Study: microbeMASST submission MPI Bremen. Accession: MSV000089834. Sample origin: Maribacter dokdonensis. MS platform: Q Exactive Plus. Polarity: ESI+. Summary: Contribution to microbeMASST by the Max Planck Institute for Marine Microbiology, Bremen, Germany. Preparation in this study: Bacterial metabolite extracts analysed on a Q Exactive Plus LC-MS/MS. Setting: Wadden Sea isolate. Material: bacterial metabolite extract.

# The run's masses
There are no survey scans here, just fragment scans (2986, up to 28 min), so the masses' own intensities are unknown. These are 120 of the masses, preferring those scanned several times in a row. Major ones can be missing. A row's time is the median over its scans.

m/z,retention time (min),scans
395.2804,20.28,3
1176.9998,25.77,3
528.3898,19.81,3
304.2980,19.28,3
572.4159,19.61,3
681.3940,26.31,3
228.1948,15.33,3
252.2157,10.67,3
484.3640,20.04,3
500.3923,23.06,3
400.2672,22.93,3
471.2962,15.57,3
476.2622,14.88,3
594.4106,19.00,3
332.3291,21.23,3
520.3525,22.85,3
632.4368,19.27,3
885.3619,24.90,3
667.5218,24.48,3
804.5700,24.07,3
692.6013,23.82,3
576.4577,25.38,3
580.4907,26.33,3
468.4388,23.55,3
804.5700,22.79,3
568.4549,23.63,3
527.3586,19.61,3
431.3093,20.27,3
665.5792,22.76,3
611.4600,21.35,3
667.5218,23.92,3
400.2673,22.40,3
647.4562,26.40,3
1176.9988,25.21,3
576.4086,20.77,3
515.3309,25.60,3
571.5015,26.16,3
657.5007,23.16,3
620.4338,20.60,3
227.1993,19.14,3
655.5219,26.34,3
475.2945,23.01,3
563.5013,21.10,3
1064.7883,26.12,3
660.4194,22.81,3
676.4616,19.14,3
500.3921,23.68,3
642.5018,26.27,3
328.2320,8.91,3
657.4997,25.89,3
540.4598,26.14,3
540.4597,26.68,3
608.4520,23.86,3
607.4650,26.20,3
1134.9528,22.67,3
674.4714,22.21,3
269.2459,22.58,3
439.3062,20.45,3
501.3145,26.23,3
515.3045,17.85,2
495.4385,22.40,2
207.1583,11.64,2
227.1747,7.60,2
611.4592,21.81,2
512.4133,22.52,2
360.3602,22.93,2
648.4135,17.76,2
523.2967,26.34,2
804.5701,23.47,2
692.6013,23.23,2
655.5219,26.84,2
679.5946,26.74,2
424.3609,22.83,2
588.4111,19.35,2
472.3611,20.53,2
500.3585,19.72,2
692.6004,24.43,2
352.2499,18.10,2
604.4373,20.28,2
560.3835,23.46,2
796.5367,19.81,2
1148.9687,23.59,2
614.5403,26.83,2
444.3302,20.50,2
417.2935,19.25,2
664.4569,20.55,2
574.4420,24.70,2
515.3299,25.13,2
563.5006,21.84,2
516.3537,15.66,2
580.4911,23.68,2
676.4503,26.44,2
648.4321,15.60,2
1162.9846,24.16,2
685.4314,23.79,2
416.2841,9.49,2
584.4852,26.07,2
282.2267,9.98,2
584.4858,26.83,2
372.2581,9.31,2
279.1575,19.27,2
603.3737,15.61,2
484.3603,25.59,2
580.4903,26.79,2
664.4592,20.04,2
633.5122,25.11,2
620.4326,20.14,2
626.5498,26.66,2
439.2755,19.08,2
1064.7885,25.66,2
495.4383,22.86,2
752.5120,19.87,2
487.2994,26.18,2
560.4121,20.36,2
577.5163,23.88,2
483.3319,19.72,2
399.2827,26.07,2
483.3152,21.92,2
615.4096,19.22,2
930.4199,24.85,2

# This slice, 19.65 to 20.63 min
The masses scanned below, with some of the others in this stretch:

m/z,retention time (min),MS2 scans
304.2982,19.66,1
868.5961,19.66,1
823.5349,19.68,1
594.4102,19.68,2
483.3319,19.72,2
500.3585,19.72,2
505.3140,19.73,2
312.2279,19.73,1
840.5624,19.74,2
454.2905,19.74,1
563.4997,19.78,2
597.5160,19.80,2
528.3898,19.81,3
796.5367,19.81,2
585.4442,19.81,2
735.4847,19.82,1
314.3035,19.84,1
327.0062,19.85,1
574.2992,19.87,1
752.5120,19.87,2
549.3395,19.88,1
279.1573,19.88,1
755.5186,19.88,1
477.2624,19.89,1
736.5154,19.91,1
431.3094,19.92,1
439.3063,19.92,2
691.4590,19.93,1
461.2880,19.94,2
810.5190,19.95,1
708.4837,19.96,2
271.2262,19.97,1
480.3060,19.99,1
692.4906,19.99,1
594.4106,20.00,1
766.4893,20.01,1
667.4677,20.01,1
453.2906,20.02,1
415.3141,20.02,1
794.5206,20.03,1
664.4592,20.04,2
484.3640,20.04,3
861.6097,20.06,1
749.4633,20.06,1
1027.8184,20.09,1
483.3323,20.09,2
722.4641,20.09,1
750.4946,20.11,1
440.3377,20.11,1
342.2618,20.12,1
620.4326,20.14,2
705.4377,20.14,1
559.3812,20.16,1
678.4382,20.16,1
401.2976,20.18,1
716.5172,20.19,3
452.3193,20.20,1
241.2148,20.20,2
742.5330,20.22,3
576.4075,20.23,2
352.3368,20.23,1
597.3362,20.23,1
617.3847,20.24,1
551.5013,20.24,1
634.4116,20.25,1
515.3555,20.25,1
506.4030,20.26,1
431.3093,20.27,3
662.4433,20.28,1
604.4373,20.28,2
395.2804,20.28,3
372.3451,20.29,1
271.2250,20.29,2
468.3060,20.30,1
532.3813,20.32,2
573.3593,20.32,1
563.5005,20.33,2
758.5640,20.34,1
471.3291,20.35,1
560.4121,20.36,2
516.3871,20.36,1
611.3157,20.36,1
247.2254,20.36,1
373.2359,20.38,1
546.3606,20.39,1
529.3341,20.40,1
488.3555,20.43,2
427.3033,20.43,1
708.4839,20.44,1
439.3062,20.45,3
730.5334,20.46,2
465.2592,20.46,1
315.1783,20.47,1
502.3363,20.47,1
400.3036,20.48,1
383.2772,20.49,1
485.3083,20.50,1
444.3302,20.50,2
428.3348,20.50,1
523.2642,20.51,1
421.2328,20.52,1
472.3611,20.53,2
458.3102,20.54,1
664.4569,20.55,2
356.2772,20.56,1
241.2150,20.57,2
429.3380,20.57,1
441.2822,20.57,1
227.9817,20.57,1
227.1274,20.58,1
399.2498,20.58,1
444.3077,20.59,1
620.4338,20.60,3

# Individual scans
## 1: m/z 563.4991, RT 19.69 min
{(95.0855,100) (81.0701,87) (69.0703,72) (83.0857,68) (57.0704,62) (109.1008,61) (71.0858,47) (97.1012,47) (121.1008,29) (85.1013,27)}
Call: Ion formula C36H67O4+; adduct and structure open. Estimated probability 0.99.
Peak assignments:
57.0704: C4H9+
69.0703: C5H9+
71.0858: C5H11+
81.0701: C6H9+
83.0857: C6H11+
85.1013: C6H13+
95.0855: C7H11+
97.1012: C7H13+
109.1008: C8H13+
121.1008: C9H13+

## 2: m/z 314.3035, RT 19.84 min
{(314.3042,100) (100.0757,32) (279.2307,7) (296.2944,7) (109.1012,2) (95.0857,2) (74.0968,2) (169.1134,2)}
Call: Ion formula C19H40NO2+; adduct and structure open. Estimated probability 0.99.
Peak assignments:
74.0968: C4H12N+
95.0857: C7H11+
100.0757: C5H10NO+
109.1012: C8H13+
296.2944: C19H38NO+ (H2O lost)
314.3042: precursor
Ranked candidates for C19H39NO2 [M+H]+:
0.04 6-hydroxy-2,6,10,11-tetramethylpentadecanamide, CCCCC(C)C(C)CCCC(C)(O)CCCC(C)C(N)=O
0.04 5-(tetradecylamino)pentanoic acid, CCCCCCCCCCCCCCNCCCCC(=O)O
0.03 CCCCCCCCCCCCC(O)CC(=O)NCC(C)C (in silico)
0.89 not listed

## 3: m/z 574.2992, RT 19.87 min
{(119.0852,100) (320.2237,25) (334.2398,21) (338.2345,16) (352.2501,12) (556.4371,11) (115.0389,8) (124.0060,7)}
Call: Formula candidates: C28H48NO9S+, score 0.23. Small ions: 119.0852 C9H11+, 115.0389 C5H7O3+.

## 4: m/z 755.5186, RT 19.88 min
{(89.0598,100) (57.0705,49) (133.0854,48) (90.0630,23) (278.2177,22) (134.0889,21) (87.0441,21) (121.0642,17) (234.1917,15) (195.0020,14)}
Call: Small ions: 133.0854 C6H13O3+, 89.0598 C4H9O2+, 87.0441 C4H7O2+. Possible markers: 133.0854 (polyethylene glycol unit), 89.0598 (polyethylene glycol unit).

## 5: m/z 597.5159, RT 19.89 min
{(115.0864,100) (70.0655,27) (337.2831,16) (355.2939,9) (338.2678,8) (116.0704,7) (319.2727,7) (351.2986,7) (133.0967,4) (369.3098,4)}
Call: Likely formula C35H68N2O5 ([M+H]+, ion C35H69N2O5+). Estimated probability 1.00.
Peak assignments:
70.0655: C4H8N+
115.0864: C5H11N2O+
116.0704: C5H10NO2+
319.2727: C20H35N2O+
337.2831: C20H37N2O2+
338.2678: C20H36NO3+
351.2986: C21H39N2O2+
355.2939: C20H39N2O3+
Ranked candidates for C35H68N2O5 [M+H]+:
0.10 CCCCCCCCCCCCC(CC(=O)NC(CCCN)C(=O)O)OC(=O)CCCCCCCCCCCC(C)C (in silico)
0.05 CC(C)CCCCCCCCCCCC(=O)OC(CCCCCCCCCC(C)C)CC(=O)NC(CCCN)C(=O)O (in silico)
0.03 CCCCCCCCCCCCCCC(=O)OC(CCCCCCC)CCCCCCC(=O)NC(CCCN)C(=O)O
0.03 5-amino-2-(9-undecanoyloxynonadecanoylamino)pentanoic acid, CCCCCCCCCCC(=O)OC(CCCCCCCCCC)CCCCCCCC(=O)NC(CCCN)C(=O)O
0.79 not listed

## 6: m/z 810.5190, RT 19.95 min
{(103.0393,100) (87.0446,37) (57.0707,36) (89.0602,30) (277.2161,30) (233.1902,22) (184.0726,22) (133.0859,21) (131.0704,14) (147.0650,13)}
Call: Likely formula C40H72O15 ([M+NH4]+, ion C40H76NO15+). Estimated probability 0.99.
Peak assignments:
57.0707: C4H9+
87.0446: C4H7O2+
89.0602: C4H9O2+
103.0393: C4H7O3+
131.0704: C6H11O3+
133.0859: C6H13O3+
147.0650: C6H11O4+
233.1902: C16H25O+
277.2161: C18H29O2+
Ranked candidates for C40H72O15 [M+NH4]+:
0.18 CCCCCCCCc1ccc(OCCOCCOCCOCCOCCOCCOCCOCCOCCOCCOCCOCCOCC(=O)O)cc1
0.16 CC(C)(C)CC(C)(C)c1ccc(OCCOCCOCCOCCOCCOCCOCCOCCOCCOCCOCCOCCOCC(=O)O)cc1 (in silico)
0.66 not listed

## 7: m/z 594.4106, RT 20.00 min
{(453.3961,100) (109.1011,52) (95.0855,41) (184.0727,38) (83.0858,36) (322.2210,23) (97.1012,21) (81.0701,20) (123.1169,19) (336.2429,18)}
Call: Ion formula C30H61NO8P+; adduct and structure open. Estimated probability 0.99.
Peak assignments:
81.0701: C6H9+
83.0858: C6H11+
95.0855: C7H11+
97.1012: C7H13+
109.1011: C8H13+
123.1169: C9H15+
184.0727: C5H15NO4P+

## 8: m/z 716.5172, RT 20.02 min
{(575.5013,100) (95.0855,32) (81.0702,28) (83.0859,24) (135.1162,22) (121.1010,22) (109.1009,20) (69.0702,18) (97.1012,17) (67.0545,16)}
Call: PE 34:2, C39H74NO8P, [M+H]+; phosphatidylethanolamine by its class-specific fragments.
Peak assignments:
67.0545: C5H7+
69.0702: C5H9+
81.0702: C6H9+
83.0859: C6H11+
95.0855: C7H11+
97.1012: C7H13+
109.1009: C8H13+
121.1010: C9H13+
135.1162: C10H15+
575.5013: C37H67O4+

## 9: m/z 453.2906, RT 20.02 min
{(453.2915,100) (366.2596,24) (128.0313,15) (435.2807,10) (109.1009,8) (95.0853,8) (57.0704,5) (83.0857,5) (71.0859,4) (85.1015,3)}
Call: Likely formula C22H42N2O6 ([M+Na]+, ion C22H42N2NaO6+). Estimated probability 0.91.
Peak assignments:
57.0704: C4H9+
71.0859: C5H11+
83.0857: C6H11+
85.1015: C6H13+
95.0853: C7H11+
109.1009: C8H13+
128.0313: C3H7NNaO3+
366.2596: C19H37NNaO4+ (C3H5NO2 lost)
435.2807: C22H40N2NaO5+ (H2O lost)
453.2915: precursor

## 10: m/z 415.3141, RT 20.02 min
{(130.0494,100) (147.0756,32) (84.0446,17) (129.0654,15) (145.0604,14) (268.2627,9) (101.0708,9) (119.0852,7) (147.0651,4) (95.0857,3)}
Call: Likely formula C22H42N2O5 ([M+H]+, ion C22H43N2O5+). Estimated probability 0.99.
Peak assignments:
84.0446: C4H6NO+
101.0708: C4H9N2O+
119.0852: C9H11+
129.0654: C5H9N2O2+
130.0494: C5H8NO3+
145.0604: C5H9N2O3+
147.0756: C5H11N2O3+
268.2627: C17H34NO+
Ranked candidates for C22H42N2O5 [M+H]+:
0.14 CCCCCCCCCCCCCCC(O)CC(=O)NC(CCC(N)=O)C(=O)O (in silico)
0.86 not listed

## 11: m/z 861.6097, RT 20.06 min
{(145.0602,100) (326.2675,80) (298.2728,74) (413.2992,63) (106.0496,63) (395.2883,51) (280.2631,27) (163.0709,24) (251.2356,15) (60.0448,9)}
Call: Ion formula C44H85N4O12+; adduct and structure open. Estimated probability 0.98.
Peak assignments:
60.0448: C2H6NO+
106.0496: C3H8NO3+
145.0602: C5H9N2O3+
163.0709: C5H11N2O4+
251.2356: C17H31O+
280.2631: C18H34NO+
298.2728: C18H36NO2+
326.2675: C19H36NO3+
395.2883: C22H39N2O4+
413.2992: C22H41N2O5+

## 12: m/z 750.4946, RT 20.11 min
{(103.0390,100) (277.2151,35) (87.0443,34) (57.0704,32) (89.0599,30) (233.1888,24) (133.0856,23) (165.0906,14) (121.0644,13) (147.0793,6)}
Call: Likely formula C38H68O13 ([M+NH4]+, ion C38H72NO13+). Estimated probability 0.99.
Peak assignments:
57.0704: C4H9+
87.0443: C4H7O2+
89.0599: C4H9O2+
103.0390: C4H7O3+
121.0644: C8H9O+
133.0856: C6H13O3+
147.0793: C10H11O+
165.0906: C10H13O2+
233.1888: C16H25O+
277.2151: C18H29O2+

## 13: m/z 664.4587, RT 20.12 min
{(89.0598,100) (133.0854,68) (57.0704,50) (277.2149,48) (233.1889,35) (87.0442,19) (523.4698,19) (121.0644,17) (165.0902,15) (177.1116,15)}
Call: Likely formula C34H62O11 ([M+NH4]+, ion C34H66NO11+). Estimated probability 0.97.
Peak assignments:
57.0704: C4H9+
87.0442: C4H7O2+
89.0598: C4H9O2+
121.0644: C8H9O+
133.0854: C6H13O3+
165.0902: C10H13O2+
177.1116: C8H17O4+
233.1889: C16H25O+
277.2149: C18H29O2+
523.4698: C33H63O4+
Ranked candidates for C34H62O11 [M+NH4]+:
0.48 Oxtoxynol-10, CC(C)(C)CC(C)(C)c1ccc(OCCOCCOCCOCCOCCOCCOCCOCCOCCOCCO)cc1
0.10 CCCCCCCCc1ccc(OCCOCCOCCOCCOCCOCCOCCOCCOCCOCCO)cc1
0.42 not listed

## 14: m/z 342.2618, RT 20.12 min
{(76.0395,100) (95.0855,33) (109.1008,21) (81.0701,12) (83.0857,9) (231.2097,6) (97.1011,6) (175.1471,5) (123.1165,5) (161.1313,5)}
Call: Ion formula C19H36NO4+; adduct and structure open. Estimated probability 1.00.
Peak assignments:
76.0395: C2H6NO2+
81.0701: C6H9+
83.0857: C6H11+
95.0855: C7H11+
97.1011: C7H13+
109.1008: C8H13+
123.1165: C9H15+
161.1313: C12H17+
175.1471: C13H19+
231.2097: C17H27+

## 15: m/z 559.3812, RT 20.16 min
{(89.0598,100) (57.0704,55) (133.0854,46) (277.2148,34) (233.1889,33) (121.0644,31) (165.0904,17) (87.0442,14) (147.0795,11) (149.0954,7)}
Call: [M+H]+ of C30H54O9; best candidate, uncertain: Anapoe-X-114, CC(C)(C)CC(C)(C)c1ccc(OCCOCCOCCOCCOCCOCCOCCOCCO)cc1. Estimated probability 0.70.
Peak assignments:
57.0704: C4H9+
87.0442: C4H7O2+
89.0598: C4H9O2+
121.0644: C8H9O+
133.0854: C6H13O3+
147.0795: C10H11O+
149.0954: C10H13O+
165.0904: C10H13O2+
233.1889: C16H25O+
277.2148: C18H29O2+
Ranked candidates for C30H54O9 [M+H]+:
0.70 Anapoe-X-114, CC(C)(C)CC(C)(C)c1ccc(OCCOCCOCCOCCOCCOCCOCCOCCO)cc1
0.30 not listed

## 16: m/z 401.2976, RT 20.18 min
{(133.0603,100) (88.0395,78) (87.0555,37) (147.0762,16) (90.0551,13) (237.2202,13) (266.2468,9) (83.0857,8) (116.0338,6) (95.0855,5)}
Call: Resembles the [M+H]+ spectrum of 3-hydroxyhexadecanoyl asparagine (CCCCCCCCCCCCCC(O)CC(=O)NC(CC(N)=O)C(=O)O, m/z 387.2853); the precursor differs by +CH2. That gives C21H40N2O5 ([M+H]+). Probably one more CH2 (methylated form or homolog); the site is not known. Treat the relationship as a lead only.
Peak assignments:
83.0857: C6H11+
87.0555: C3H7N2O+
88.0395: C3H6NO2+
95.0855: C7H11+
116.0338: C4H6NO3+
133.0603: C4H9N2O3+
147.0762: C5H11N2O3+
237.2202: C16H29O+

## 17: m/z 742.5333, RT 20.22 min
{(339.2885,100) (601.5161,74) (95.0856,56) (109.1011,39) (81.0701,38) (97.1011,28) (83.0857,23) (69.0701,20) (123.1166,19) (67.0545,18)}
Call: Ion formula C41H77NO8P+; adduct and structure open. Estimated probability 1.00.
Peak assignments:
67.0545: C5H7+
69.0701: C5H9+
81.0701: C6H9+
83.0857: C6H11+
95.0856: C7H11+
97.1011: C7H13+
109.1011: C8H13+
123.1166: C9H15+
339.2885: C21H39O3+
601.5161: C39H69O4+

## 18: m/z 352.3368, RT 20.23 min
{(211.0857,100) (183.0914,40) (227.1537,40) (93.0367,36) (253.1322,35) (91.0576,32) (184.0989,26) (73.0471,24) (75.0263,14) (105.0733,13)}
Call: No confident match or formula.

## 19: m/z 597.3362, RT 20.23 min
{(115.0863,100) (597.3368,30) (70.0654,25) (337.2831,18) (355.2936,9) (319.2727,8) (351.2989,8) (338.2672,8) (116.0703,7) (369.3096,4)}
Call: Elutes with scan 15, and the two masses fit one molecule, C30H54O9, as [M+H]+ there and [M+K]+ here. Going by this scan only: Small ions: 116.0703 C5H10NO2+, 115.0863 C5H11N2O+, 70.0654 C4H8N+. Possible markers: 70.0654 (proline immonium).

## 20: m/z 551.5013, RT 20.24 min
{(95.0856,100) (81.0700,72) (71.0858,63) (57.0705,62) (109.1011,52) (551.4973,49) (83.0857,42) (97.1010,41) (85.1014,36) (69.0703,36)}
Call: Best ion formula, uncertain: C35H67O4+.
Peak assignments:
57.0705: C4H9+
69.0703: C5H9+
71.0858: C5H11+
81.0700: C6H9+
83.0857: C6H11+
85.1014: C6H13+
95.0856: C7H11+
97.1010: C7H13+
109.1011: C8H13+
551.4973: precursor

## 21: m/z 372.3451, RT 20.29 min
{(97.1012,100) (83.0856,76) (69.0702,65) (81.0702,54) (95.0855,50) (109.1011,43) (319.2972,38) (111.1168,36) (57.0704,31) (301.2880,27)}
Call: Ion formula C22H46NO3+; adduct and structure open. Estimated probability 0.99.
Peak assignments:
57.0704: C4H9+
69.0702: C5H9+
81.0702: C6H9+
83.0856: C6H11+
95.0855: C7H11+
97.1012: C7H13+
109.1011: C8H13+
111.1168: C8H15+
301.2880: C22H37+

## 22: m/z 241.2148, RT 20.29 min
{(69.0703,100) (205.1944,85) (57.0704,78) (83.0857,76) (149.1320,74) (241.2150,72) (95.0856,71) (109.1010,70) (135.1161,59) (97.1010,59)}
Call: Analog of FA 14:1; mass difference +14.0157, +CH2. Likely C15H28O2, observed as [M+H]+. Probably one more CH2 (methylated form or homolog); the site is not known.
Peak assignments:
57.0704: C4H9+
69.0703: C5H9+
83.0857: C6H11+
95.0856: C7H11+
97.1010: C7H13+
109.1010: C8H13+
205.1944: C15H25+ (2 H2O lost)
241.2150: precursor

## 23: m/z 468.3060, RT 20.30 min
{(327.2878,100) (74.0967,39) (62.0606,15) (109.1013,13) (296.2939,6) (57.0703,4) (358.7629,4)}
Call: lysophosphatidylethanolamine; LPE 17:0; C22H46NO7P; [M+H]+.
Peak assignments:
57.0703: C4H9+
62.0606: C2H8NO+
74.0967: C4H12N+
109.1013: C8H13+
296.2939: C19H38NO+
327.2878: C20H39O3+

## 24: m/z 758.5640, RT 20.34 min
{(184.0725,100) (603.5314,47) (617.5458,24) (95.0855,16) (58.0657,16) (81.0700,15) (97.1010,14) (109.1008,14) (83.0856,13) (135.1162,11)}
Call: Ion formula C42H81NO8P+; adduct and structure open. Estimated probability 0.98.
Peak assignments:
58.0657: C3H8N+
81.0700: C6H9+
83.0856: C6H11+
95.0855: C7H11+
97.1010: C7H13+
109.1008: C8H13+
135.1162: C10H15+
184.0725: C5H15NO4P+
603.5314: C39H71O4+

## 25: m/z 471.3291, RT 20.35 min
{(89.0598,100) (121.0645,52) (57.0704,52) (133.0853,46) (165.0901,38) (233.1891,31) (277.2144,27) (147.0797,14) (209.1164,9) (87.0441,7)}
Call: Likely CC(C)(C)CC(C)(C)c1ccc(OCCOCCOCCOCCOCCOCCO)cc1 (C26H46O7, [M+H]+). Estimated probability 0.77.
Peak assignments:
57.0704: C4H9+ (piece *C(C)(C)C)
87.0441: C4H7O2+
121.0645: C8H9O+
147.0797: C10H11O+
165.0901: C10H13O2+
209.1164: C12H17O3+
233.1891: C16H25O+ (piece *CCOc1ccc(C(C)(C)CC(C)(C)C)cc1)
Ranked candidates for C26H46O7 [M+H]+:
0.77 CC(C)(C)CC(C)(C)c1ccc(OCCOCCOCCOCCOCCOCCO)cc1
0.23 not listed

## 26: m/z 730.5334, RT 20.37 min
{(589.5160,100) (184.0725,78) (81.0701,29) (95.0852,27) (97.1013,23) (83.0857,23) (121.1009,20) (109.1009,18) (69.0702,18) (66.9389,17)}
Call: Ion formula C40H77NO8P+; adduct and structure open. Estimated probability 1.00.
Peak assignments:
69.0702: C5H9+
81.0701: C6H9+
83.0857: C6H11+
95.0852: C7H11+
97.1013: C7H13+
109.1009: C8H13+
121.1009: C9H13+
184.0725: C5H15NO4P+
589.5160: C38H69O4+

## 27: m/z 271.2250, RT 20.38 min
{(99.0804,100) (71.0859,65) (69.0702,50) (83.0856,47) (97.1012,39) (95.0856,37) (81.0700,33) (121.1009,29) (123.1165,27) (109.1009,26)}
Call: Level 3: related to FA 16:1, with +O (+15.9949 Da). So [M+H]+ of C16H30O3. The formula is firmer than the structure.
Peak assignments:
69.0702: C5H9+
71.0859: C5H11+
81.0700: C6H9+
83.0856: C6H11+
95.0856: C7H11+
97.1012: C7H13+
99.0804: C6H11O+
109.1009: C8H13+
121.1009: C9H13+
123.1165: C9H15+

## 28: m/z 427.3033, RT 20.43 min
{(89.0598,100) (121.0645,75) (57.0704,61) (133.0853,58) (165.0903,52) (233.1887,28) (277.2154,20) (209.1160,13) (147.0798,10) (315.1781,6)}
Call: [M+H]+ of C24H42O6; best candidate, uncertain: CC(C)(C)CC(C)(C)c1ccc(OCCOCCOCCOCCOCCO)cc1. Estimated probability 0.69.
Peak assignments:
57.0704: C4H9+
121.0645: C8H9O+
147.0798: C10H11O+
165.0903: C10H13O2+
209.1160: C12H17O3+
233.1887: C16H25O+
277.2154: C18H29O2+
Ranked candidates for C24H42O6 [M+H]+:
0.69 CC(C)(C)CC(C)(C)c1ccc(OCCOCCOCCOCCOCCO)cc1
0.31 not listed

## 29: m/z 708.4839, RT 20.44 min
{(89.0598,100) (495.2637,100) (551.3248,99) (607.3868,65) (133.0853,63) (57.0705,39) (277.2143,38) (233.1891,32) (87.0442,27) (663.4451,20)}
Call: Formula candidates: C34H71NNaO12+, score 0.09. Small ions: 89.0598 C4H9O2+, 87.0442 C4H7O2+. Possible markers: 89.0598 (polyethylene glycol unit).

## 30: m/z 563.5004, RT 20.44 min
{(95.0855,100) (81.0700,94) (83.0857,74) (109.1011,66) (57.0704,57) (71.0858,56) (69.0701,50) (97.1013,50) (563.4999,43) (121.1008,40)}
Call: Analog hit: DG 34:1 | [M+H-H2O]+ | delta -14.0157 | -CH2. That gives C36H67O4+.
Peak assignments:
57.0704: C4H9+
69.0701: C5H9+
71.0858: C5H11+
81.0700: C6H9+
83.0857: C6H11+
95.0855: C7H11+
97.1013: C7H13+
109.1011: C8H13+
121.1008: C9H13+
563.4999: precursor

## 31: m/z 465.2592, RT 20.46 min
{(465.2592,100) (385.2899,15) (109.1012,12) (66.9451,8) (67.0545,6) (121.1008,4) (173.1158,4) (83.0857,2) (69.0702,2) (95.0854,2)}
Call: Comes out with scan 28, and together they fit one molecule, C24H42O6, as [M+H]+ there and [M+K]+ here. That would make the ion C24H42KO6+.
Peak assignments:
67.0545: C5H7+
69.0702: C5H9+
83.0857: C6H11+
95.0854: C7H11+
109.1012: C8H13+
121.1008: C9H13+
465.2592: precursor

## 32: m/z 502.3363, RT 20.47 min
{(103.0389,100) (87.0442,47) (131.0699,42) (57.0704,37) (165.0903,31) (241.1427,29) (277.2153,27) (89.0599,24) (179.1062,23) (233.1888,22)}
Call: [M+NH4]+ of C26H44O8; best candidate, uncertain: CC(C)(C)CC(C)(C)c1ccc(OCCOCCOCCOCCOCCOCC(=O)O)cc1. Estimated probability 0.57.
Peak assignments:
57.0704: C4H9+
87.0442: C4H7O2+
89.0599: C4H9O2+
103.0389: C4H7O3+
131.0699: C6H11O3+
165.0903: C10H13O2+
179.1062: C11H15O2+
233.1888: C16H25O+
241.1427: C13H21O4+
277.2153: C18H29O2+
Ranked candidates for C26H44O8 [M+NH4]+:
0.57 CC(C)(C)CC(C)(C)c1ccc(OCCOCCOCCOCCOCCOCC(=O)O)cc1
0.12 CCCCCCCCc1ccc(OCCOCCOCCOCCOCCOCC(=O)O)cc1
0.03 CCCCCC(C)(C)c1ccc(OCCOCCOCCOCCOCCOCC(=O)O)cc1
0.28 not listed

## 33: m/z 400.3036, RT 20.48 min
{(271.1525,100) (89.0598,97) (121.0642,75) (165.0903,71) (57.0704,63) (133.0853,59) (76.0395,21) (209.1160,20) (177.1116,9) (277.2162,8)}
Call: Ion formula C22H42NO5+; adduct and structure open. Estimated probability 1.00. Likely class: Benzene and substituted derivatives.
Peak assignments:
57.0704: C4H9+
121.0642: C8H9O+
165.0903: C10H13O2+
209.1160: C12H17O3+
271.1525: C14H23O5+

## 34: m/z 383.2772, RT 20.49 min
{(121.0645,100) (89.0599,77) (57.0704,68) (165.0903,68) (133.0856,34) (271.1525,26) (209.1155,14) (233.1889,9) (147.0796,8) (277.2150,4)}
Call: Likely Triton X-45(n=4), CC(C)(C)CC(C)(C)c1ccc(OCCOCCOCCOCCO)cc1 (C22H38O5, [M+H]+). Estimated probability 0.77.
Peak assignments:
57.0704: C4H9+ (piece *C(C)(C)C)
121.0645: C8H9O+
147.0796: C10H11O+
165.0903: C10H13O2+
233.1889: C16H25O+ (piece *CCOc1ccc(C(C)(C)CC(C)(C)C)cc1)
271.1525: C14H23O5+ (piece *c1ccc(OCCOCCOCCOCCO)cc1)
277.2150: C18H29O2+ (piece *CCOCCOc1ccc(C(C)(C)CC(C)(C)C)cc1)
Ranked candidates for C22H38O5 [M+H]+:
0.77 Triton X-45(n=4), CC(C)(C)CC(C)(C)c1ccc(OCCOCCOCCOCCO)cc1
0.23 not listed

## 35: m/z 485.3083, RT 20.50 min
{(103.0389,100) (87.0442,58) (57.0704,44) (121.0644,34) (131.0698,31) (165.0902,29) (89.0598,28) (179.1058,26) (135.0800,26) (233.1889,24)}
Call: Appears at about the same time as scan 32, and together they fit one molecule, C26H44O8, as [M+NH4]+ there and [M+H]+ here. Without that clue: [M+H]+ of C26H44O8; a weak lead is CCCCCCCCc1ccc(OCCOCCOCCOCCOCCOCC(=O)O)cc1 or something close to it. Estimated probability 0.51.
Peak assignments:
57.0704: C4H9+
87.0442: C4H7O2+
89.0598: C4H9O2+
103.0389: C4H7O3+
121.0644: C8H9O+
131.0698: C6H11O3+
135.0800: C9H11O+
165.0902: C10H13O2+
179.1058: C11H15O2+
233.1889: C16H25O+

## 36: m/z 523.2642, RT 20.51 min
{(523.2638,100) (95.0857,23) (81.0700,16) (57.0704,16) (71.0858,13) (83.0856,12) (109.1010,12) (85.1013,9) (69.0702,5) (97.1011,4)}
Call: Elutes with scan 32, and together they fit one molecule, C26H44O8, as [M+NH4]+ there and [M+K]+ here. So this ion is probably C26H44KO8+.
Peak assignments:
57.0704: C4H9+
69.0702: C5H9+
71.0858: C5H11+
81.0700: C6H9+
83.0856: C6H11+
85.1013: C6H13+
95.0857: C7H11+
97.1011: C7H13+
109.1010: C8H13+
523.2638: precursor

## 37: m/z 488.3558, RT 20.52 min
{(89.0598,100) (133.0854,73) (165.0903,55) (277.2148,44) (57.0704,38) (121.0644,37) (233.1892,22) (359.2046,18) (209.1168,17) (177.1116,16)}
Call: Comes out with scan 25, and the two masses fit one molecule, C26H46O7, as [M+H]+ there and [M+NH4]+ here. Likely CC(C)(C)CC(C)(C)c1ccc(OCCOCCOCCOCCOCCOCCO)cc1 (C26H46O7, [M+NH4]+). Estimated probability 0.77.
Peak assignments:
57.0704: C4H9+ (piece *C(C)(C)C)
121.0644: C8H9O+
165.0903: C10H13O2+
209.1168: C12H17O3+
233.1892: C16H25O+ (piece *CCOc1ccc(C(C)(C)CC(C)(C)C)cc1)
359.2046: C18H31O7+ (piece *c1ccc(OCCOCCOCCOCCOCCOCCO)cc1)
Ranked candidates for C26H46O7 [M+NH4]+:
0.77 CC(C)(C)CC(C)(C)c1ccc(OCCOCCOCCOCCOCCOCCO)cc1
0.23 not listed

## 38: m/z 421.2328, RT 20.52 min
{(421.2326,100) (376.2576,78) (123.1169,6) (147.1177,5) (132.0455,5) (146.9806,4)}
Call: Elutes with scan 34, and the two masses fit one molecule, C22H38O5, as [M+H]+ there and [M+K]+ here. That would make the ion C22H38KO5+.

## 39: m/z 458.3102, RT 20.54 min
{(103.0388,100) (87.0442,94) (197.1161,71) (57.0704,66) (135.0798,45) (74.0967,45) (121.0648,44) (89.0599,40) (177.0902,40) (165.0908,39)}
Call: Best ion formula, uncertain: C24H44NO7+. Estimated probability 0.78.
Peak assignments:
57.0704: C4H9+
87.0442: C4H7O2+
103.0388: C4H7O3+
121.0648: C8H9O+
135.0798: C9H11O+
165.0908: C10H13O2+
177.0902: C11H13O2+
197.1161: C11H17O3+

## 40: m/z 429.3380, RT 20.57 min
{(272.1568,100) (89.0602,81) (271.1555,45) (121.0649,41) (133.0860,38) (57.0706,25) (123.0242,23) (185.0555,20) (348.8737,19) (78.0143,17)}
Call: Ion formula C24H46NO5+; adduct and structure open. What was isolated is the M+1 isotope of that ion.

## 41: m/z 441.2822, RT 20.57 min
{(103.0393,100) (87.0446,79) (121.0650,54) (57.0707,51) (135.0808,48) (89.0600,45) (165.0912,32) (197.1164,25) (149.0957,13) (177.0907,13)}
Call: [M+H]+ of C24H40O7; a weak lead is CCCCCCCCc1ccc(OCCOCCOCCOCCOCC(=O)O)cc1 or something close to it. Estimated probability 0.51.
Peak assignments:
57.0707: C4H9+
87.0446: C4H7O2+
103.0393: C4H7O3+
121.0650: C8H9O+
135.0808: C9H11O+
149.0957: C10H13O+
165.0912: C10H13O2+
177.0907: C11H13O2+
197.1164: C11H17O3+
Ranked candidates for C24H40O7 [M+H]+:
0.29 CCCCCCCCc1ccc(OCCOCCOCCOCCOCC(=O)O)cc1
0.04 CCCCCC(C)(C)c1ccc(OCCOCCOCCOCCOCC(=O)O)cc1
0.03 CC(C)(C)CC(C)(C)c1ccc(OCCOCCOCCOCCOCC(=O)O)cc1 (in silico)
0.64 not listed

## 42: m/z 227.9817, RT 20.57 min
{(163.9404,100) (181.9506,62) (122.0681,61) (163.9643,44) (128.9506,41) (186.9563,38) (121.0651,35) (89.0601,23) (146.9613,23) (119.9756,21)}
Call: Likely inorganic or metal-containing ion. Estimated probability 0.65.

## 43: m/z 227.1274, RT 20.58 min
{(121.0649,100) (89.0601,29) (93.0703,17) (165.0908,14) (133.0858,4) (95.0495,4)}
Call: Likely formula C12H18O4 ([M+H]+, ion C12H19O4+). Estimated probability 0.81.
Peak assignments:
89.0601: C4H9O2+
93.0703: C7H9+
121.0649: C8H9O+
165.0908: C10H13O2+ (C2H6O2 lost)
Ranked candidates for C12H18O4 [M+H]+:
0.47 2-[2-(2-phenoxyethoxy)ethoxy]ethanol, OCCOCCOCCOc1ccccc1
0.53 not listed

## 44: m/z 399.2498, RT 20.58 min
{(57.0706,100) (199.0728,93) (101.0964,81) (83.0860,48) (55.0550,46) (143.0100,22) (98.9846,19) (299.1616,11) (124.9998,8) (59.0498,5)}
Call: Neutral formula C18H39O7P ([M+H]+); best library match Tri(butoxyethyl)phosphate, SMILES C(CC)COCCOP(=O)(OCCOCCCC)OCCOCCCC.
Peak assignments:
55.0550: C4H7+
57.0706: C4H9+
59.0498: C3H7O+
83.0860: C6H11+
98.9846: H4O4P+
101.0964: C6H13O+
124.9998: C2H6O4P+
143.0100: C2H8O5P+
199.0728: C6H16O5P+
299.1616: C12H28O6P+

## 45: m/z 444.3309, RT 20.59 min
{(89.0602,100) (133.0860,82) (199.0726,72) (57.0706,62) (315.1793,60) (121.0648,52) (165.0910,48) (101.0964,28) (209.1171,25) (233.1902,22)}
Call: Appears at about the same time as scan 28, and together they fit one molecule, C24H42O6, as [M+H]+ there and [M+NH4]+ here. Likely CC(C)(C)CC(C)(C)c1ccc(OCCOCCOCCOCCOCCO)cc1 (C24H42O6, [M+NH4]+). Estimated probability 0.74. Likely class: Benzene and substituted derivatives.
Peak assignments:
57.0706: C4H9+ (piece *C(C)(C)C)
101.0964: C6H13O+
121.0648: C8H9O+
165.0910: C10H13O2+
209.1171: C12H17O3+
233.1902: C16H25O+ (piece *CCOc1ccc(C(C)(C)CC(C)(C)C)cc1)
315.1793: C16H27O6+ (piece *c1ccc(OCCOCCOCCOCCOCCO)cc1)
Ranked candidates for C24H42O6 [M+NH4]+:
0.74 CC(C)(C)CC(C)(C)c1ccc(OCCOCCOCCOCCOCCO)cc1
0.26 not listed

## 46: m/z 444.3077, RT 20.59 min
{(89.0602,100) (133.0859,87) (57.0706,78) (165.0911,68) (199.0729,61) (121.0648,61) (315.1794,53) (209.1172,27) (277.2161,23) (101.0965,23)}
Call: Small ions: 165.0911 C10H13O2+, 133.0859 C6H13O3+, 121.0648 C8H9O+, 101.0965 C6H13O+, 89.0602 C4H9O2+. Possible markers: 133.0859 (polyethylene glycol unit), 89.0602 (polyethylene glycol unit).

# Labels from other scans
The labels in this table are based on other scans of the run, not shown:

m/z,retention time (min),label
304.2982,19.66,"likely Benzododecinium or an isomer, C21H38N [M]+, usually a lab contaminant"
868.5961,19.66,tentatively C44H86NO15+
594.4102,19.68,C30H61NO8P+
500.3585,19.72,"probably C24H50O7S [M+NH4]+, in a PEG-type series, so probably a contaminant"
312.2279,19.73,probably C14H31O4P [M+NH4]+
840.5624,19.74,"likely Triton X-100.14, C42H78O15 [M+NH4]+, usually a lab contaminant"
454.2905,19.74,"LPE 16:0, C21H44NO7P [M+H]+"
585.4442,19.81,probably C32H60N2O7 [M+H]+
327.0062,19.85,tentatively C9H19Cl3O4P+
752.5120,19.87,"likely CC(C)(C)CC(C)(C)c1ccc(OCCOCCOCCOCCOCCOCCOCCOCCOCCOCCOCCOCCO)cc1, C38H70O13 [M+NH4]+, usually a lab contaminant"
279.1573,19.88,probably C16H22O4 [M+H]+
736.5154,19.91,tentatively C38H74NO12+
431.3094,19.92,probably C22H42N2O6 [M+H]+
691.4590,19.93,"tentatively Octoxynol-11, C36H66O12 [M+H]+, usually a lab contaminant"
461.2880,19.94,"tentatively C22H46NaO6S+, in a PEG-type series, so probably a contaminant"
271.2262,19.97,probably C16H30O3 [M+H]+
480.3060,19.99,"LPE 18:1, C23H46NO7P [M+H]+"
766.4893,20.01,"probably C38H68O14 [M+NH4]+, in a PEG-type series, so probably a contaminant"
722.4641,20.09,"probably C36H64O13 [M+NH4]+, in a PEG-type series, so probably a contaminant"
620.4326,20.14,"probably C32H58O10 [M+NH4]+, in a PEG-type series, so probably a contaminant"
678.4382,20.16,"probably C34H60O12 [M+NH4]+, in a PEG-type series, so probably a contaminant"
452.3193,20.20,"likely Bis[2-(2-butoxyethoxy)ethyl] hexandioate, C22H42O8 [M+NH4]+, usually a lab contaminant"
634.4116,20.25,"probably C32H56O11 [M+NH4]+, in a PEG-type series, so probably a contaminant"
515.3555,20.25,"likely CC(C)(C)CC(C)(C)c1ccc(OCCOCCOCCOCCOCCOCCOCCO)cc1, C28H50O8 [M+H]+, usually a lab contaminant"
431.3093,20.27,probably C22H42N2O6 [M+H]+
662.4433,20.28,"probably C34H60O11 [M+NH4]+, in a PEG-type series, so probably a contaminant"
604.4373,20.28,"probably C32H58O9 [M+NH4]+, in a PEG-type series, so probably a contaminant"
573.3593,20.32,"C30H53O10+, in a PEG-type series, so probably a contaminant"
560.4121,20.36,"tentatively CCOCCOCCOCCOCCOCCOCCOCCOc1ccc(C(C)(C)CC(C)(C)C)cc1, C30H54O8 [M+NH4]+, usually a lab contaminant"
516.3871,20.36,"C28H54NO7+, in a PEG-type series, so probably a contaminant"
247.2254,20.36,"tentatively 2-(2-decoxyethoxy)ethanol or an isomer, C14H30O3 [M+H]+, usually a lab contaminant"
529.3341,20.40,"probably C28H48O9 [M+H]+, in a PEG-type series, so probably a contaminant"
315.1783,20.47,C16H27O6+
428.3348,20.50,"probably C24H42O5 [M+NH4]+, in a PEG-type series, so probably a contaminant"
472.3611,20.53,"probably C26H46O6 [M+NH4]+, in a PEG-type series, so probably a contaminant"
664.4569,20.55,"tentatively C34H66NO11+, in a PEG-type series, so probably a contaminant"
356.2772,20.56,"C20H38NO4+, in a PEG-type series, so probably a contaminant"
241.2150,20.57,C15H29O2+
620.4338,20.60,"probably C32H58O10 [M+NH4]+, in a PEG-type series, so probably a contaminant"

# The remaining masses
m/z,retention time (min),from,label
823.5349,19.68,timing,"probably [M+H]+ of the molecule that gives 840.5624 (likely Triton X-100.14), usually a lab contaminant"
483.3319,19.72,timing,"probably [M+H]+ of the molecule that gives 500.3585 (C24H50O7S), in a PEG-type series, so probably a contaminant"
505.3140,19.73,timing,"probably [M+Na]+ of the molecule that gives 500.3585 (C24H50O7S), in a PEG-type series, so probably a contaminant"
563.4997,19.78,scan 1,C36H67O4+
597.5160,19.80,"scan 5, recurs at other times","probably C35H68N2O5 [M+H]+ (perhaps background, or a peak's tail)"
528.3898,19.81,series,"likely a PEG-type polymer or detergent, one of a series 44.026 Da apart in neutral mass"
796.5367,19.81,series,"likely a PEG-type polymer or detergent, one of a series 44.026 Da apart in neutral mass"
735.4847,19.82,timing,"probably [M+H]+ of the molecule that gives 752.5120 (C38H70O13), usually a lab contaminant"
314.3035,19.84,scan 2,C19H40NO2+
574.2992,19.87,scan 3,unknown
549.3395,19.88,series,"likely a PEG-type polymer or detergent, one of a series 44.026 Da apart in neutral mass"
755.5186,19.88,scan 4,unknown
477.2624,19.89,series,"likely a PEG-type polymer or detergent, one of a series 44.026 Da apart in neutral mass"
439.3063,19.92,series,"likely a PEG-type polymer or detergent, one of a series 44.026 Da apart in neutral mass"
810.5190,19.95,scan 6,probably C40H72O15 [M+NH4]+
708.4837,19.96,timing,"probably [M+NH4]+ of the molecule that gives 691.4590 (tentatively Octoxynol-11), usually a lab contaminant"
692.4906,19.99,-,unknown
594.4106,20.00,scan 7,C30H61NO8P+
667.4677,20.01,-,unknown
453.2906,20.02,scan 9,probably C22H42N2O6 [M+Na]+
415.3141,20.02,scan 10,probably C22H42N2O5 [M+H]+
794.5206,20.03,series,"likely a PEG-type polymer or detergent, one of a series 44.026 Da apart in neutral mass"
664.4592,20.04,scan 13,"probably C34H62O11 [M+NH4]+, in a PEG-type series, so probably a contaminant"
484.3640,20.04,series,"likely a PEG-type polymer or detergent, one of a series 44.026 Da apart in neutral mass"
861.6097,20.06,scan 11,C44H85N4O12+
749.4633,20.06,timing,"probably [M+H]+ of the molecule that gives 766.4893 (C38H68O14), in a PEG-type series, so probably a contaminant"
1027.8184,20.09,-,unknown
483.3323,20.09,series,"likely a PEG-type polymer or detergent, one of a series 44.026 Da apart in neutral mass"
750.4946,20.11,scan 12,"probably C38H68O13 [M+NH4]+, in a PEG-type series, so probably a contaminant"
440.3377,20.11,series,"likely a PEG-type polymer or detergent, one of a series 44.026 Da apart in neutral mass"
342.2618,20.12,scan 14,C19H36NO4+
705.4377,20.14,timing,"probably [M+H]+ of the molecule that gives 722.4641 (C36H64O13), in a PEG-type series, so probably a contaminant"
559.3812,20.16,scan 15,"tentatively Anapoe-X-114, C30H54O9 [M+H]+, usually a lab contaminant"
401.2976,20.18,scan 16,probably C21H40N2O5 [M+H]+
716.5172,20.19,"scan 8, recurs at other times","PE 34:2, C39H74NO8P [M+H]+ (perhaps background, or a peak's tail)"
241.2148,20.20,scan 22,probably C15H28O2 [M+H]+
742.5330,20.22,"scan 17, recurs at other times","C41H77NO8P+ (perhaps background, or a peak's tail)"
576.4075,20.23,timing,"probably [M+NH4]+ of the molecule that gives 559.3812 (tentatively Anapoe-X-114), usually a lab contaminant"
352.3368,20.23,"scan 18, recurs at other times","unknown (perhaps background, or a peak's tail)"
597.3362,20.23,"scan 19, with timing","probably [M+K]+ of the molecule that gives 559.3812 (tentatively Anapoe-X-114), usually a lab contaminant"
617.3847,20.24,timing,"probably [M+H]+ of the molecule that gives 634.4116 (C32H56O11), in a PEG-type series, so probably a contaminant"
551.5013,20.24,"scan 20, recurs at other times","tentatively C35H67O4+ (perhaps background, or a peak's tail)"
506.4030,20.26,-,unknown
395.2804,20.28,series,"likely a PEG-type polymer or detergent, one of a series 44.026 Da apart in neutral mass"
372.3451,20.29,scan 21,C22H46NO3+
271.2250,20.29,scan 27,probably C16H30O3 [M+H]+
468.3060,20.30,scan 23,"LPE 17:0, C22H46NO7P [M+H]+"
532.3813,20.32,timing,"probably [M+NH4]+ of the molecule that gives 515.3555 (C28H50O8), usually a lab contaminant"
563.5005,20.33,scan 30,C36H67O4+
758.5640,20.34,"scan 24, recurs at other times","C42H81NO8P+ (perhaps background, or a peak's tail)"
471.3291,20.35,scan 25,"likely CC(C)(C)CC(C)(C)c1ccc(OCCOCCOCCOCCOCCOCCO)cc1, C26H46O7 [M+H]+, usually a lab contaminant"
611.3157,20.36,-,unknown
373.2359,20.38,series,"likely a PEG-type polymer or detergent, one of a series 44.026 Da apart in neutral mass"
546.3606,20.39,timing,"probably [M+NH4]+ of the molecule that gives 529.3341 (C28H48O9), in a PEG-type series, so probably a contaminant"
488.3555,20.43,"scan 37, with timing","probably [M+NH4]+ of the molecule that gives 471.3291 (C26H46O7), usually a lab contaminant"
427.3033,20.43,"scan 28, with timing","probably [M+H]+ of the molecule that gives 444.3302 (likely CC(C)(C)CC(C)(C)c1ccc(OCCOCCOCCOCCOCCO)cc1), usually a lab contaminant"
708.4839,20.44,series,"likely a PEG-type polymer or detergent, one of a series 44.026 Da apart in neutral mass"
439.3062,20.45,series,"likely a PEG-type polymer or detergent, one of a series 44.026 Da apart in neutral mass"
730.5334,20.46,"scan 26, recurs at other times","C40H77NO8P+ (perhaps background, or a peak's tail)"
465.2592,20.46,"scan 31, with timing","probably [M+K]+ of the molecule that gives 444.3302 (likely CC(C)(C)CC(C)(C)c1ccc(OCCOCCOCCOCCOCCO)cc1), usually a lab contaminant"
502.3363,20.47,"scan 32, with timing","tentatively CC(C)(C)CC(C)(C)c1ccc(OCCOCCOCCOCCOCCOCC(=O)O)cc1, C26H44O8 [M+NH4]+, usually a lab contaminant, though it may just be [M+NH4]+ of the molecule that gives 485.3083 (tentatively CCCCCCCCc1ccc(OCCOCCOCCOCCOCCOCC(=O)O)cc1 or an isomer), usually a lab contaminant"
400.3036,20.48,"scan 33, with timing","probably [M+NH4]+ of the molecule that gives 383.2772 (likely Triton X-45(n=4)), usually a lab contaminant"
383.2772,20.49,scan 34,"likely Triton X-45(n=4), C22H38O5 [M+H]+, usually a lab contaminant"
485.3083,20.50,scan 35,"tentatively CCCCCCCCc1ccc(OCCOCCOCCOCCOCCOCC(=O)O)cc1 or an isomer, C26H44O8 [M+H]+, usually a lab contaminant"
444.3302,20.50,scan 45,"likely CC(C)(C)CC(C)(C)c1ccc(OCCOCCOCCOCCOCCO)cc1, C24H42O6 [M+NH4]+, usually a lab contaminant"
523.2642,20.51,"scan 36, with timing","probably [M+K]+ of the molecule that gives 485.3083 (tentatively CCCCCCCCc1ccc(OCCOCCOCCOCCOCCOCC(=O)O)cc1 or an isomer), usually a lab contaminant"
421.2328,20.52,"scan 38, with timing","probably [M+K]+ of the molecule that gives 383.2772 (likely Triton X-45(n=4)), usually a lab contaminant"
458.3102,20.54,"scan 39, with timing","probably [M+NH4]+ of the molecule that gives 441.2822 (tentatively CCCCCCCCc1ccc(OCCOCCOCCOCCOCC(=O)O)cc1 or an isomer), usually a lab contaminant"
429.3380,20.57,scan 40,perhaps an isotope peak of C24H46NO5+
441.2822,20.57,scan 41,"tentatively CCCCCCCCc1ccc(OCCOCCOCCOCCOCC(=O)O)cc1 or an isomer, C24H40O7 [M+H]+, usually a lab contaminant"
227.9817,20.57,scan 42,probably an inorganic or metal-containing ion
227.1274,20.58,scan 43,probably C12H18O4 [M+H]+
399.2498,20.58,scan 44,"putatively Tri(butoxyethyl)phosphate, C18H39O7P [M+H]+, usually a lab contaminant"
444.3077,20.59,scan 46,unknown

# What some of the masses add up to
- At 19.72 min, 3 masses probably come from one molecule, C24H50O7S, in a PEG-type series, so probably a contaminant: 500.3585 [M+NH4]+, 483.3319 [M+H]+ and 505.3140 [M+Na]+.
- At 19.74 min, 2 masses probably come from one molecule, likely Triton X-100.14 (C42H78O15), usually a lab contaminant: 840.5624 [M+NH4]+ and 823.5349 [M+H]+.
- At 19.87 min, 2 masses probably come from one molecule, likely CC(C)(C)CC(C)(C)c1ccc(OCCOCCOCCOCCOCCOCCOCCOCCOCCOCCOCCOCCO)cc1 (C38H70O13), usually a lab contaminant: 752.5120 [M+NH4]+ and 735.4847 [M+H]+.
- At 19.93 min, 2 masses probably come from one molecule, tentatively Octoxynol-11 (C36H66O12), usually a lab contaminant: 691.4590 [M+H]+ and 708.4837 [M+NH4]+.
- At 20.01 min, 2 masses probably come from one molecule, C38H68O14, in a PEG-type series, so probably a contaminant: 766.4893 [M+NH4]+ and 749.4633 [M+H]+.
- At 20.09 min, 2 masses probably come from one molecule, C36H64O13, in a PEG-type series, so probably a contaminant: 722.4641 [M+NH4]+ and 705.4377 [M+H]+.
- At 20.16 min, 3 masses probably come from one molecule, tentatively Anapoe-X-114 (C30H54O9), usually a lab contaminant: 559.3812 [M+H]+, 576.4075 [M+NH4]+ and 597.3362 [M+K]+.
- At 20.25 min, 2 masses probably come from one molecule, C32H56O11, in a PEG-type series, so probably a contaminant: 634.4116 [M+NH4]+ and 617.3847 [M+H]+.
- At 20.25 min, 2 masses probably come from one molecule, likely CC(C)(C)CC(C)(C)c1ccc(OCCOCCOCCOCCOCCOCCOCCO)cc1 (C28H50O8), usually a lab contaminant: 515.3555 [M+H]+ and 532.3813 [M+NH4]+.
- At 20.35 min, 2 masses probably come from one molecule, likely CC(C)(C)CC(C)(C)c1ccc(OCCOCCOCCOCCOCCOCCO)cc1 (C26H46O7), usually a lab contaminant: 471.3291 [M+H]+ and 488.3555 [M+NH4]+.
- At 20.40 min, 2 masses probably come from one molecule, C28H48O9, in a PEG-type series, so probably a contaminant: 529.3341 [M+H]+ and 546.3606 [M+NH4]+.
- At 20.49 min, 3 masses probably come from one molecule, likely Triton X-45(n=4) (C22H38O5), usually a lab contaminant: 383.2772 [M+H]+, 400.3036 [M+NH4]+ and 421.2328 [M+K]+.
- At 20.50 min, 2 masses probably come from one molecule, tentatively CCCCCCCCc1ccc(OCCOCCOCCOCCOCCOCC(=O)O)cc1 or an isomer (C26H44O8), usually a lab contaminant: 485.3083 [M+H]+ and 523.2642 [M+K]+.
- At 20.50 min, 3 masses probably come from one molecule, likely CC(C)(C)CC(C)(C)c1ccc(OCCOCCOCCOCCOCCO)cc1 (C24H42O6), usually a lab contaminant: 444.3302 [M+NH4]+, 427.3033 [M+H]+ and 465.2592 [M+K]+.
- At 20.57 min, 2 masses probably come from one molecule, tentatively CCCCCCCCc1ccc(OCCOCCOCCOCCOCC(=O)O)cc1 or an isomer (C24H40O7), usually a lab contaminant: 441.2822 [M+H]+ and 458.3102 [M+NH4]+.